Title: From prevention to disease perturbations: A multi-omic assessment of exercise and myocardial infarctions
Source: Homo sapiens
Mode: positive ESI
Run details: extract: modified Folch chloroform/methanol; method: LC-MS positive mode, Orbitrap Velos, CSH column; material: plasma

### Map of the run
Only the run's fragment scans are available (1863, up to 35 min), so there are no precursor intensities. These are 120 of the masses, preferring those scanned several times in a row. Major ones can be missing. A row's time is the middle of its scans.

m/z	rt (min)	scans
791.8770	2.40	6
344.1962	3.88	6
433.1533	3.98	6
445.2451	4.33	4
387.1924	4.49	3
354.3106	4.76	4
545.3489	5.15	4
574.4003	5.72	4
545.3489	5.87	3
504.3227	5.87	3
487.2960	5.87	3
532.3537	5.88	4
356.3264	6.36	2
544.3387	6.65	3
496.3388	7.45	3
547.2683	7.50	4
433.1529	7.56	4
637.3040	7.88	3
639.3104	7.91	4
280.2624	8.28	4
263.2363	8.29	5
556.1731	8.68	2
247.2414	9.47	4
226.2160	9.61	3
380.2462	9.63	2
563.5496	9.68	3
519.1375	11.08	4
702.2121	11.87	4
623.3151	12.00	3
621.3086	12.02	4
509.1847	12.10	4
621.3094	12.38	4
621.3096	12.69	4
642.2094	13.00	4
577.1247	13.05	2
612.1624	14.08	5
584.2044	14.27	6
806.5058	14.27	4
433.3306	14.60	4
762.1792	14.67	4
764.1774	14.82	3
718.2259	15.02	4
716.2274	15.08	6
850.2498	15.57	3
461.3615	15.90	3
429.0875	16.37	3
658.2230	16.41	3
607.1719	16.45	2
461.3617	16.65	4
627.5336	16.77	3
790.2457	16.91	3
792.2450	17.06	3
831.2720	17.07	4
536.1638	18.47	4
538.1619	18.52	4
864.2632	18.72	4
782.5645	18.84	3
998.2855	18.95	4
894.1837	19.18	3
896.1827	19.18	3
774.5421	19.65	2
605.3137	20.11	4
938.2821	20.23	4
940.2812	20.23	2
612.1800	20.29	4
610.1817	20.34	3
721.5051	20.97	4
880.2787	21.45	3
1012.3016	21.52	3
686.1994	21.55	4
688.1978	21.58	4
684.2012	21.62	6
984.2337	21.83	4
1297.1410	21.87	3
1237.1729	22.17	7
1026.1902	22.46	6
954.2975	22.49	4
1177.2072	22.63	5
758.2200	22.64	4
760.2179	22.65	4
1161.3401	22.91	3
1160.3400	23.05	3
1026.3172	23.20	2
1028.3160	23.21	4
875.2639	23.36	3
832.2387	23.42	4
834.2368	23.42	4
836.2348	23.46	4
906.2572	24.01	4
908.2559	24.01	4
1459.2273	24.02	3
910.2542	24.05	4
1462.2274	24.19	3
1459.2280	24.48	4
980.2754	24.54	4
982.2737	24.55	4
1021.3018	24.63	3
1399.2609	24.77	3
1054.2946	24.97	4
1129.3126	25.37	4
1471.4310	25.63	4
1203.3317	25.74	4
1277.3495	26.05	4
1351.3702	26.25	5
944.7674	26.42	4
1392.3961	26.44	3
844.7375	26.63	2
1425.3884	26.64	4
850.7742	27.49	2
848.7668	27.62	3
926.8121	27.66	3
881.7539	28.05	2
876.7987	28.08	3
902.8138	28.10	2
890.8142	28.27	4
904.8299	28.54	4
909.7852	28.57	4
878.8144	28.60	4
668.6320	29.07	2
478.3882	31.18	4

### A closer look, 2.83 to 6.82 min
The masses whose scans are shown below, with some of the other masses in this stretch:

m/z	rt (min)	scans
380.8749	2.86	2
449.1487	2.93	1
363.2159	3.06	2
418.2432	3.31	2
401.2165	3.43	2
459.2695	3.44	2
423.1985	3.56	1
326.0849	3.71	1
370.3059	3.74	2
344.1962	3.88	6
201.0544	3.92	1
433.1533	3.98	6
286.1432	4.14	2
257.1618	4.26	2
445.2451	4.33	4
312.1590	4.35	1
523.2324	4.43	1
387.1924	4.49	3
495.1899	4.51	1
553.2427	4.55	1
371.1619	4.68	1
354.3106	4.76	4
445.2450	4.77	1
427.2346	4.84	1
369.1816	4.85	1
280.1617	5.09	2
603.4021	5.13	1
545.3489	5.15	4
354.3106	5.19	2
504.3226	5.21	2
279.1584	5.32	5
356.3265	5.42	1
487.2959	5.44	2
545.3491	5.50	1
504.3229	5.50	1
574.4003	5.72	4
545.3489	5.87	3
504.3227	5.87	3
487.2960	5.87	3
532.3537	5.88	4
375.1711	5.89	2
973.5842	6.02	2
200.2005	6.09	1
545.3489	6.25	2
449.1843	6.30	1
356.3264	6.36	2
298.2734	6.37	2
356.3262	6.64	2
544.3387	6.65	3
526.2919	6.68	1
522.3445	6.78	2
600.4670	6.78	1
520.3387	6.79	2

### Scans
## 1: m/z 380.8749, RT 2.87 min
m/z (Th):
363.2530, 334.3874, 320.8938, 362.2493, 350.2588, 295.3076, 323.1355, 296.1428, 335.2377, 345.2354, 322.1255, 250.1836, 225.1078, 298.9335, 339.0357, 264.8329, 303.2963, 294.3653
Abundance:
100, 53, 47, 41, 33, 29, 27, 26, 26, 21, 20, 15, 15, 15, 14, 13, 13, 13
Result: Reads as inorganic or metal-containing ion. A better scan would help confirm this.

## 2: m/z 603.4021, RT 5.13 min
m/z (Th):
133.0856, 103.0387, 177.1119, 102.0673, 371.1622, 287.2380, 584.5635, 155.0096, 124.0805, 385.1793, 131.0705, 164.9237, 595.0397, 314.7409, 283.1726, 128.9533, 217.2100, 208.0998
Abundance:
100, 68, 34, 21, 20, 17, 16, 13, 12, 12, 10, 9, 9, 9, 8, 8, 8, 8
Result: Low-mass fragments fit 133.0856 C6H13O3+, 131.0705 C6H11O3+, 103.0387 C4H7O3+. Formula: undetermined. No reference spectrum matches.

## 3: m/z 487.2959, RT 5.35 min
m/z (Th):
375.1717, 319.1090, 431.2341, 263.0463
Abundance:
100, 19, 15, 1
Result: [M+H]+ of C29H43O4P; best candidate, uncertain: CC(C)(C)c1cc2c(c(C(C)(C)C)c1)OP(=O)(O)Oc1c(cc(C(C)(C)C)cc1C(C)(C)C)C2. Class: Organic phosphoric acids and derivatives.
Fragment ions:
- m/z 431.2341 C25H36O4P+ (loss of C4H8)
- m/z 375.1717 C21H28O4P+
- m/z 319.1090 C17H20O4P+
Possible structures for C29H43O4P [M+H]+ (probability):
- CC(C)(C)c1cc2c(c(C(C)(C)C)c1)OP(=O)(O)Oc1c(cc(C(C)(C)C)cc1C(C)(C)C)C2 0.54
- CC(C)(C)c1ccc2c(C(C)(C)C)c1Cc1c(C(C)(C)C)ccc(c1C(C)(C)C)OP(=O)(O)O2 0.04
- COP1(=O)Oc2c(cc(C(C)(C)C)cc2C(C)(C)C)-c2cc(C(C)(C)C)cc(C(C)(C)C)c2O1 0.04
- CC(C)(C)c1cc2c(c(C(C)(C)C)c1)Cc1c(cc(C(C)(C)C)cc1C(C)(C)C)OP(=O)(O)O2 0.04
- other 0.34

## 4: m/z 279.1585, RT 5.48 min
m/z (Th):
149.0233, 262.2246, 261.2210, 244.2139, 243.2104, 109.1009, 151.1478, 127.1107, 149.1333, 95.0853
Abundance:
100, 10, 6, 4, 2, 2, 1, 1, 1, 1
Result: Likely formula C16H22O4 ([M+H]+, ion C16H23O4+). Class: Benzene and substituted derivatives.
Fragment ions:
- m/z 149.0233 C8H5O3+

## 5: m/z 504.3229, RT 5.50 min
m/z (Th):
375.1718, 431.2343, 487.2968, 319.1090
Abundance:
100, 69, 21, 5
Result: Appears at about the same time as scan 3, and the two masses fit one molecule, C29H43O4P, as [M+H]+ there and [M+NH4]+ here. That would make the ion C29H47NO4P+.
Fragment ions:
- m/z 487.2968 C29H44O4P+ (loss of NH3)
- m/z 431.2343 C25H36O4P+ (loss of C4H11N)
- m/z 375.1718 C21H28O4P+
- m/z 319.1090 C17H20O4P+
Possible structures for C29H43O4P [M+NH4]+ (probability):
- CC(C)(C)c1cc2c(c(C(C)(C)C)c1)OP(=O)(O)Oc1c(cc(C(C)(C)C)cc1C(C)(C)C)C2 0.47
- other 0.53

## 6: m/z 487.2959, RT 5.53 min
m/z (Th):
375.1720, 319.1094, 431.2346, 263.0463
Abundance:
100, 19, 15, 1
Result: [M+H]+ of C29H43O4P; best candidate, uncertain: CC(C)(C)c1cc2c(c(C(C)(C)C)c1)OP(=O)(O)Oc1c(cc(C(C)(C)C)cc1C(C)(C)C)C2.
Fragment ions:
- m/z 431.2346 C25H36O4P+ (loss of C4H8)
- m/z 375.1720 C21H28O4P+
- m/z 319.1094 C17H20O4P+
Possible structures for C29H43O4P [M+H]+ (probability):
- CC(C)(C)c1cc2c(c(C(C)(C)C)c1)OP(=O)(O)Oc1c(cc(C(C)(C)C)cc1C(C)(C)C)C2 0.54
- CC(C)(C)c1ccc2c(C(C)(C)C)c1Cc1c(C(C)(C)C)ccc(c1C(C)(C)C)OP(=O)(O)O2 0.04
- COP1(=O)Oc2c(cc(C(C)(C)C)cc2C(C)(C)C)-c2cc(C(C)(C)C)cc(C(C)(C)C)c2O1 0.04
- CC(C)(C)c1cc2c(c(C(C)(C)C)c1)Cc1c(cc(C(C)(C)C)cc1C(C)(C)C)OP(=O)(O)O2 0.04
- other 0.34

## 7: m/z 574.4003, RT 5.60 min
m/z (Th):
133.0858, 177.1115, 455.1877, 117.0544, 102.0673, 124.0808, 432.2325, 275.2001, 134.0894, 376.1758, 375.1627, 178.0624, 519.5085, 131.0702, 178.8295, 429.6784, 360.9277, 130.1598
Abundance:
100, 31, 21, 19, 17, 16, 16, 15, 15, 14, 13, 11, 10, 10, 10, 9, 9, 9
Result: Low-mass fragments fit 133.0858 C6H13O3+, 131.0702 C6H11O3+, 117.0544 C5H9O3+. Formula: undetermined. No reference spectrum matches.

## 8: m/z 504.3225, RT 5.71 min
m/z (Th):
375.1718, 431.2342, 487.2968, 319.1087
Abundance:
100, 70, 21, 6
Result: Tentative composition C29H47NO4P+.
Fragment ions:
- m/z 487.2968 C29H44O4P+ (loss of NH3)
- m/z 431.2342 C25H36O4P+ (loss of C4H11N)
- m/z 375.1718 C21H28O4P+
- m/z 319.1087 C17H20O4P+
Possible structures for C29H43O4P [M+NH4]+ (probability):
- CC(C)(C)c1cc2c(c(C(C)(C)C)c1)OP(=O)(O)Oc1c(cc(C(C)(C)C)cc1C(C)(C)C)C2 0.47
- other 0.53

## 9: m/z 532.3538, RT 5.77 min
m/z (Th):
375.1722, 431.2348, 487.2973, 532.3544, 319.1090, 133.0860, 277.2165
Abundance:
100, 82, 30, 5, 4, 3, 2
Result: Mass differences fit C2H7N to 487.2973. Ranked ion formulas (unconfirmed): C31H51NO4P+, score 0.44. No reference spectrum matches.

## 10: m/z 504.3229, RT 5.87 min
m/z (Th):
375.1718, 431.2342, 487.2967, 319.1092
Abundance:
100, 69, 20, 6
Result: Tentative composition C29H47NO4P+.
Fragment ions:
- m/z 487.2967 C29H44O4P+ (loss of NH3)
- m/z 431.2342 C25H36O4P+ (loss of C4H11N)
- m/z 375.1718 C21H28O4P+
- m/z 319.1092 C17H20O4P+
Possible structures for C29H43O4P [M+NH4]+ (probability):
- CC(C)(C)c1cc2c(c(C(C)(C)C)c1)OP(=O)(O)Oc1c(cc(C(C)(C)C)cc1C(C)(C)C)C2 0.47
- other 0.53

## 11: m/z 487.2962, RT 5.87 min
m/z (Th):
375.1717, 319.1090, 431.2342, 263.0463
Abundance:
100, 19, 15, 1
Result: [M+H]+ of C29H43O4P; best candidate, uncertain: CC(C)(C)c1cc2c(c(C(C)(C)C)c1)OP(=O)(O)Oc1c(cc(C(C)(C)C)cc1C(C)(C)C)C2. Class: Organic phosphoric acids and derivatives.
Fragment ions:
- m/z 431.2342 C25H36O4P+ (loss of C4H8)
- m/z 375.1717 C21H28O4P+
- m/z 319.1090 C17H20O4P+
Possible structures for C29H43O4P [M+H]+ (probability):
- CC(C)(C)c1cc2c(c(C(C)(C)C)c1)OP(=O)(O)Oc1c(cc(C(C)(C)C)cc1C(C)(C)C)C2 0.54
- CC(C)(C)c1ccc2c(C(C)(C)C)c1Cc1c(C(C)(C)C)ccc(c1C(C)(C)C)OP(=O)(O)O2 0.04
- COP1(=O)Oc2c(cc(C(C)(C)C)cc2C(C)(C)C)-c2cc(C(C)(C)C)cc(C(C)(C)C)c2O1 0.04
- CC(C)(C)c1cc2c(c(C(C)(C)C)c1)Cc1c(cc(C(C)(C)C)cc1C(C)(C)C)OP(=O)(O)O2 0.04
- other 0.34

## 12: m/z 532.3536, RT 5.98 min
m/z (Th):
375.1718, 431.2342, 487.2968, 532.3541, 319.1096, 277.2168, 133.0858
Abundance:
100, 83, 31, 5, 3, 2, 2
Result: Mass differences fit C2H7N to 487.2968. Ranked ion formulas (unconfirmed): C31H51NO4P+, score 0.42. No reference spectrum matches.

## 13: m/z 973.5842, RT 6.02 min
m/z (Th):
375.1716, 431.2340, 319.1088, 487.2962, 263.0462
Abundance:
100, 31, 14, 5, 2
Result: Tentative composition C58H87O8P2+.
Fragment ions:
- m/z 431.2340 C25H36O4P+
- m/z 375.1716 C21H28O4P+
- m/z 319.1088 C17H20O4P+

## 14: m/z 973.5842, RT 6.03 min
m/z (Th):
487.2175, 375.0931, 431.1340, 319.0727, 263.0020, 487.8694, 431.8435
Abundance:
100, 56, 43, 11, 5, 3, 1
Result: Tentative composition C58H87O8P2+. A better scan would help confirm this.
Fragment ions:
- m/z 319.0727 C16H16O5P+
- m/z 263.0020 C12H9O3P2+

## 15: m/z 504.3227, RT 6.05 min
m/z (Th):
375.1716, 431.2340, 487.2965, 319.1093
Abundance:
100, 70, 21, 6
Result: Elutes with scan 11, and the two masses fit one molecule, C29H43O4P, as [M+H]+ there and [M+NH4]+ here. That would make the ion C29H47NO4P+.
Fragment ions:
- m/z 487.2965 C29H44O4P+ (loss of NH3)
- m/z 431.2340 C25H36O4P+ (loss of C4H11N)
- m/z 375.1716 C21H28O4P+
- m/z 319.1093 C17H20O4P+
Possible structures for C29H43O4P [M+NH4]+ (probability):
- CC(C)(C)c1cc2c(c(C(C)(C)C)c1)OP(=O)(O)Oc1c(cc(C(C)(C)C)cc1C(C)(C)C)C2 0.47
- other 0.53

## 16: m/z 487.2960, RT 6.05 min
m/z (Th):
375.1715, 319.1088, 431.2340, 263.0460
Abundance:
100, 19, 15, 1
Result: [M+H]+ of C29H43O4P; best candidate, uncertain: CC(C)(C)c1cc2c(c(C(C)(C)C)c1)OP(=O)(O)Oc1c(cc(C(C)(C)C)cc1C(C)(C)C)C2.
Fragment ions:
- m/z 431.2340 C25H36O4P+ (loss of C4H8)
- m/z 375.1715 C21H28O4P+
- m/z 319.1088 C17H20O4P+
Possible structures for C29H43O4P [M+H]+ (probability):
- CC(C)(C)c1cc2c(c(C(C)(C)C)c1)OP(=O)(O)Oc1c(cc(C(C)(C)C)cc1C(C)(C)C)C2 0.54
- CC(C)(C)c1ccc2c(C(C)(C)C)c1Cc1c(C(C)(C)C)ccc(c1C(C)(C)C)OP(=O)(O)O2 0.04
- COP1(=O)Oc2c(cc(C(C)(C)C)cc2C(C)(C)C)-c2cc(C(C)(C)C)cc(C(C)(C)C)c2O1 0.04
- CC(C)(C)c1cc2c(c(C(C)(C)C)c1)Cc1c(cc(C(C)(C)C)cc1C(C)(C)C)OP(=O)(O)O2 0.04
- other 0.34

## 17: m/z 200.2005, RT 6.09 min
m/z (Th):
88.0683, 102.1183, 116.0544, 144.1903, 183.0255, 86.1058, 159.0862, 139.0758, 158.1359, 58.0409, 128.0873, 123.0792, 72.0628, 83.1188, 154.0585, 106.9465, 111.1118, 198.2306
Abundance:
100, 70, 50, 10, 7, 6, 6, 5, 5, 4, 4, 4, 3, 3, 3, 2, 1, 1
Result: Tentative composition C12H26NO+. Much of the strong signal is not assigned to this ion.

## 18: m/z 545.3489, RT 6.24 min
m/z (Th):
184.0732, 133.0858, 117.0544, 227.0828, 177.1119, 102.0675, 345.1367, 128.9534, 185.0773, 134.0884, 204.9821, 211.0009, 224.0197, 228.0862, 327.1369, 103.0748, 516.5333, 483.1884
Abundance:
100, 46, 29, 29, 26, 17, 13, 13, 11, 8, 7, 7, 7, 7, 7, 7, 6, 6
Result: Low-mass fragments fit 133.0858 C6H13O3+, 117.0544 C5H9O3+. Formula: undetermined. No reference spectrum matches.

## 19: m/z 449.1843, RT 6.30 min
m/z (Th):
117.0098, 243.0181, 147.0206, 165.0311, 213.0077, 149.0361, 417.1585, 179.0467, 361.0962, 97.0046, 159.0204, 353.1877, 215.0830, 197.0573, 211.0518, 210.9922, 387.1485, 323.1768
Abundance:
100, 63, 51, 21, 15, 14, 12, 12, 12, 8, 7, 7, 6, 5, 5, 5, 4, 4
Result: Tentative composition C20H35O7P2+.
Fragment ions:
- m/z 417.1585 C19H31O6P2+ (loss of CH4O)
- m/z 387.1485 C18H29O5P2+ (loss of C2H6O2)
- m/z 361.0962 C15H23O6P2+ (loss of C5H12O)
- m/z 353.1877 C19H30O4P+ (loss of CH5O3P)
- m/z 323.1768 C18H28O3P+
- m/z 243.0181 C6H13O6P2+
- m/z 215.0830 C10H16O3P+
- m/z 213.0077 C5H11O5P2+
- m/z 211.0518 C10H12O3P+
- m/z 210.9922 C5H9O5P2+
- m/z 179.0467 C6H12O4P+
- m/z 165.0311 C5H10O4P+
- m/z 159.0204 C6H8O3P+
- m/z 149.0361 C5H10O3P+
- m/z 147.0206 C5H8O3P+
- m/z 97.0046 CH6O3P+

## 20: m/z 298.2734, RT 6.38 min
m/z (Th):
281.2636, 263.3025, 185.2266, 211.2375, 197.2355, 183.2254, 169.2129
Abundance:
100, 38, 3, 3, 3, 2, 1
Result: Ion formula C18H36NO2+; adduct and structure open. Much of the strong signal is not assigned to this ion.

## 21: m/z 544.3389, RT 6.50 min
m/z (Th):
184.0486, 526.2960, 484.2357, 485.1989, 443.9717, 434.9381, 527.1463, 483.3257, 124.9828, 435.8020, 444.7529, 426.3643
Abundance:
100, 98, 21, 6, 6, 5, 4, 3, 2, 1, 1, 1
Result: Tentative composition C28H51NO7P+. A better scan would help confirm this. Much of the strong signal is not assigned to this ion.

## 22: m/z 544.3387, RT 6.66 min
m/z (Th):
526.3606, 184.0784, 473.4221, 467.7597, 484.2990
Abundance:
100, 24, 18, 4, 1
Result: Tentative composition C28H51NO7P+. Much of the strong signal is not assigned to this ion.

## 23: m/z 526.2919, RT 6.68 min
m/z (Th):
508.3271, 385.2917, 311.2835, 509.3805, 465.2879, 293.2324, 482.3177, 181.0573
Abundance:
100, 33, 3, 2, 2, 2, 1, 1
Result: Ion formula C27H45NO7P+; adduct and structure open. A better scan would help confirm this. Much of the strong signal is not assigned to this ion.

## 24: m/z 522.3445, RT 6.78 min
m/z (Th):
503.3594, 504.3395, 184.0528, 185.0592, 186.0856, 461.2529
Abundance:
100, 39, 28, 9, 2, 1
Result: Tentative composition C26H51NO7P+. What was isolated is the M+2 isotope of that ion.

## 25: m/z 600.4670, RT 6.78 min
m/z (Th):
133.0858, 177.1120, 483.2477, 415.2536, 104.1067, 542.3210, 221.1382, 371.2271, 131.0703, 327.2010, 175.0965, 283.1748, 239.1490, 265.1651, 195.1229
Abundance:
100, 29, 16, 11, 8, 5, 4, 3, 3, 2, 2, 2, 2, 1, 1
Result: Likely Polidocanol, CCCCCCCCCCCCOCCOCCOCCOCCOCCOCCOCCOCCOCCO or a close isomer (C30H62O10, [M+NH4]+).
Fragment ions:
- m/z 415.2536 C18H39O10+
- m/z 221.1382 C10H21O5+
- m/z 177.1120 C8H17O4+
- m/z 133.0858 C6H13O3+

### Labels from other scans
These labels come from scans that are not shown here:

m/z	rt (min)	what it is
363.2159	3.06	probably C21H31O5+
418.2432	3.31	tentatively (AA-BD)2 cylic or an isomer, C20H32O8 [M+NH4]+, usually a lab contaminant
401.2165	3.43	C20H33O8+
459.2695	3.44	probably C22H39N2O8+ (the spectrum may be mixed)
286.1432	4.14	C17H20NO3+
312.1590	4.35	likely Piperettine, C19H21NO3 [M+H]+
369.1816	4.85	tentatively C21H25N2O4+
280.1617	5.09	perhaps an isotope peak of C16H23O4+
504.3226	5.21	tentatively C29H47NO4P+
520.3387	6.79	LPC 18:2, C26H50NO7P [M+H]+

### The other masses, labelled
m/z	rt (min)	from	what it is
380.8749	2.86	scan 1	probably an inorganic or metal-containing ion
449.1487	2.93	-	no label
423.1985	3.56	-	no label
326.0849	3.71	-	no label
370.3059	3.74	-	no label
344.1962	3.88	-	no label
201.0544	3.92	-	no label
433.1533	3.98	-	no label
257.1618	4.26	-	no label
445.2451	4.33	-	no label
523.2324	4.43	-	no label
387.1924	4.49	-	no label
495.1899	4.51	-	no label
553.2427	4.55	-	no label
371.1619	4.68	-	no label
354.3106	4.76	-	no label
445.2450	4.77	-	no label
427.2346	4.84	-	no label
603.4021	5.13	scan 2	no label
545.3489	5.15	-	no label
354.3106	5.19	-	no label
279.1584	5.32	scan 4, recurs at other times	probably C16H22O4 [M+H]+ (perhaps background, or a peak's tail)
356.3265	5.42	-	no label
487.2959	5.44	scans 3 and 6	tentatively CC(C)(C)c1cc2c(c(C(C)(C)C)c1)OP(=O)(O)Oc1c(cc(C(C)(C)C)cc1C(C)(C)C)C2, C29H43O4P [M+H]+, usually a lab contaminant
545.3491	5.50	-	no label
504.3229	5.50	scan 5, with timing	probably [M+NH4]+ of the molecule that gives 487.2959 (C29H43O4P), usually a lab contaminant
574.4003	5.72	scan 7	no label
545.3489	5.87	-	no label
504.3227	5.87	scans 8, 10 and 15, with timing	probably [M+NH4]+ of the molecule that gives 487.2960 (C29H43O4P), usually a lab contaminant
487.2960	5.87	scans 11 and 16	tentatively CC(C)(C)c1cc2c(c(C(C)(C)C)c1)OP(=O)(O)Oc1c(cc(C(C)(C)C)cc1C(C)(C)C)C2, C29H43O4P [M+H]+, usually a lab contaminant
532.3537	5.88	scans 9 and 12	no label
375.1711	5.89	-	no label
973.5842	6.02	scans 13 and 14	tentatively C58H87O8P2+
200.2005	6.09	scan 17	tentatively C12H26NO+ (the spectrum may be mixed)
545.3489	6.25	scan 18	no label
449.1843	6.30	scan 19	tentatively C20H35O7P2+
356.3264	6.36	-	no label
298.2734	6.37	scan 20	probably C18H36NO2+ (the spectrum may be mixed)
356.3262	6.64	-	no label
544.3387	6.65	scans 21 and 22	tentatively C28H51NO7P+ (the spectrum may be mixed)
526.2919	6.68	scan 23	probably C27H45NO7P+ (the spectrum may be mixed)
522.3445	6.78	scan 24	perhaps an isotope peak of C26H51NO7P+
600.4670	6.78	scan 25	likely Polidocanol or an isomer, C30H62O10 [M+NH4]+, usually a lab contaminant

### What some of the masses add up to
- At 5.44 min, 2 masses probably come from one molecule, tentatively CC(C)(C)c1cc2c(c(C(C)(C)C)c1)OP(=O)(O)Oc1c(cc(C(C)(C)C)cc1C(C)(C)C)C2 (C29H43O4P), usually a lab contaminant: 487.2959 [M+H]+ and 504.3229 [M+NH4]+.
- At 5.87 min, 2 masses probably come from one molecule, tentatively CC(C)(C)c1cc2c(c(C(C)(C)C)c1)OP(=O)(O)Oc1c(cc(C(C)(C)C)cc1C(C)(C)C)C2 (C29H43O4P), usually a lab contaminant: 487.2960 [M+H]+ and 504.3227 [M+NH4]+.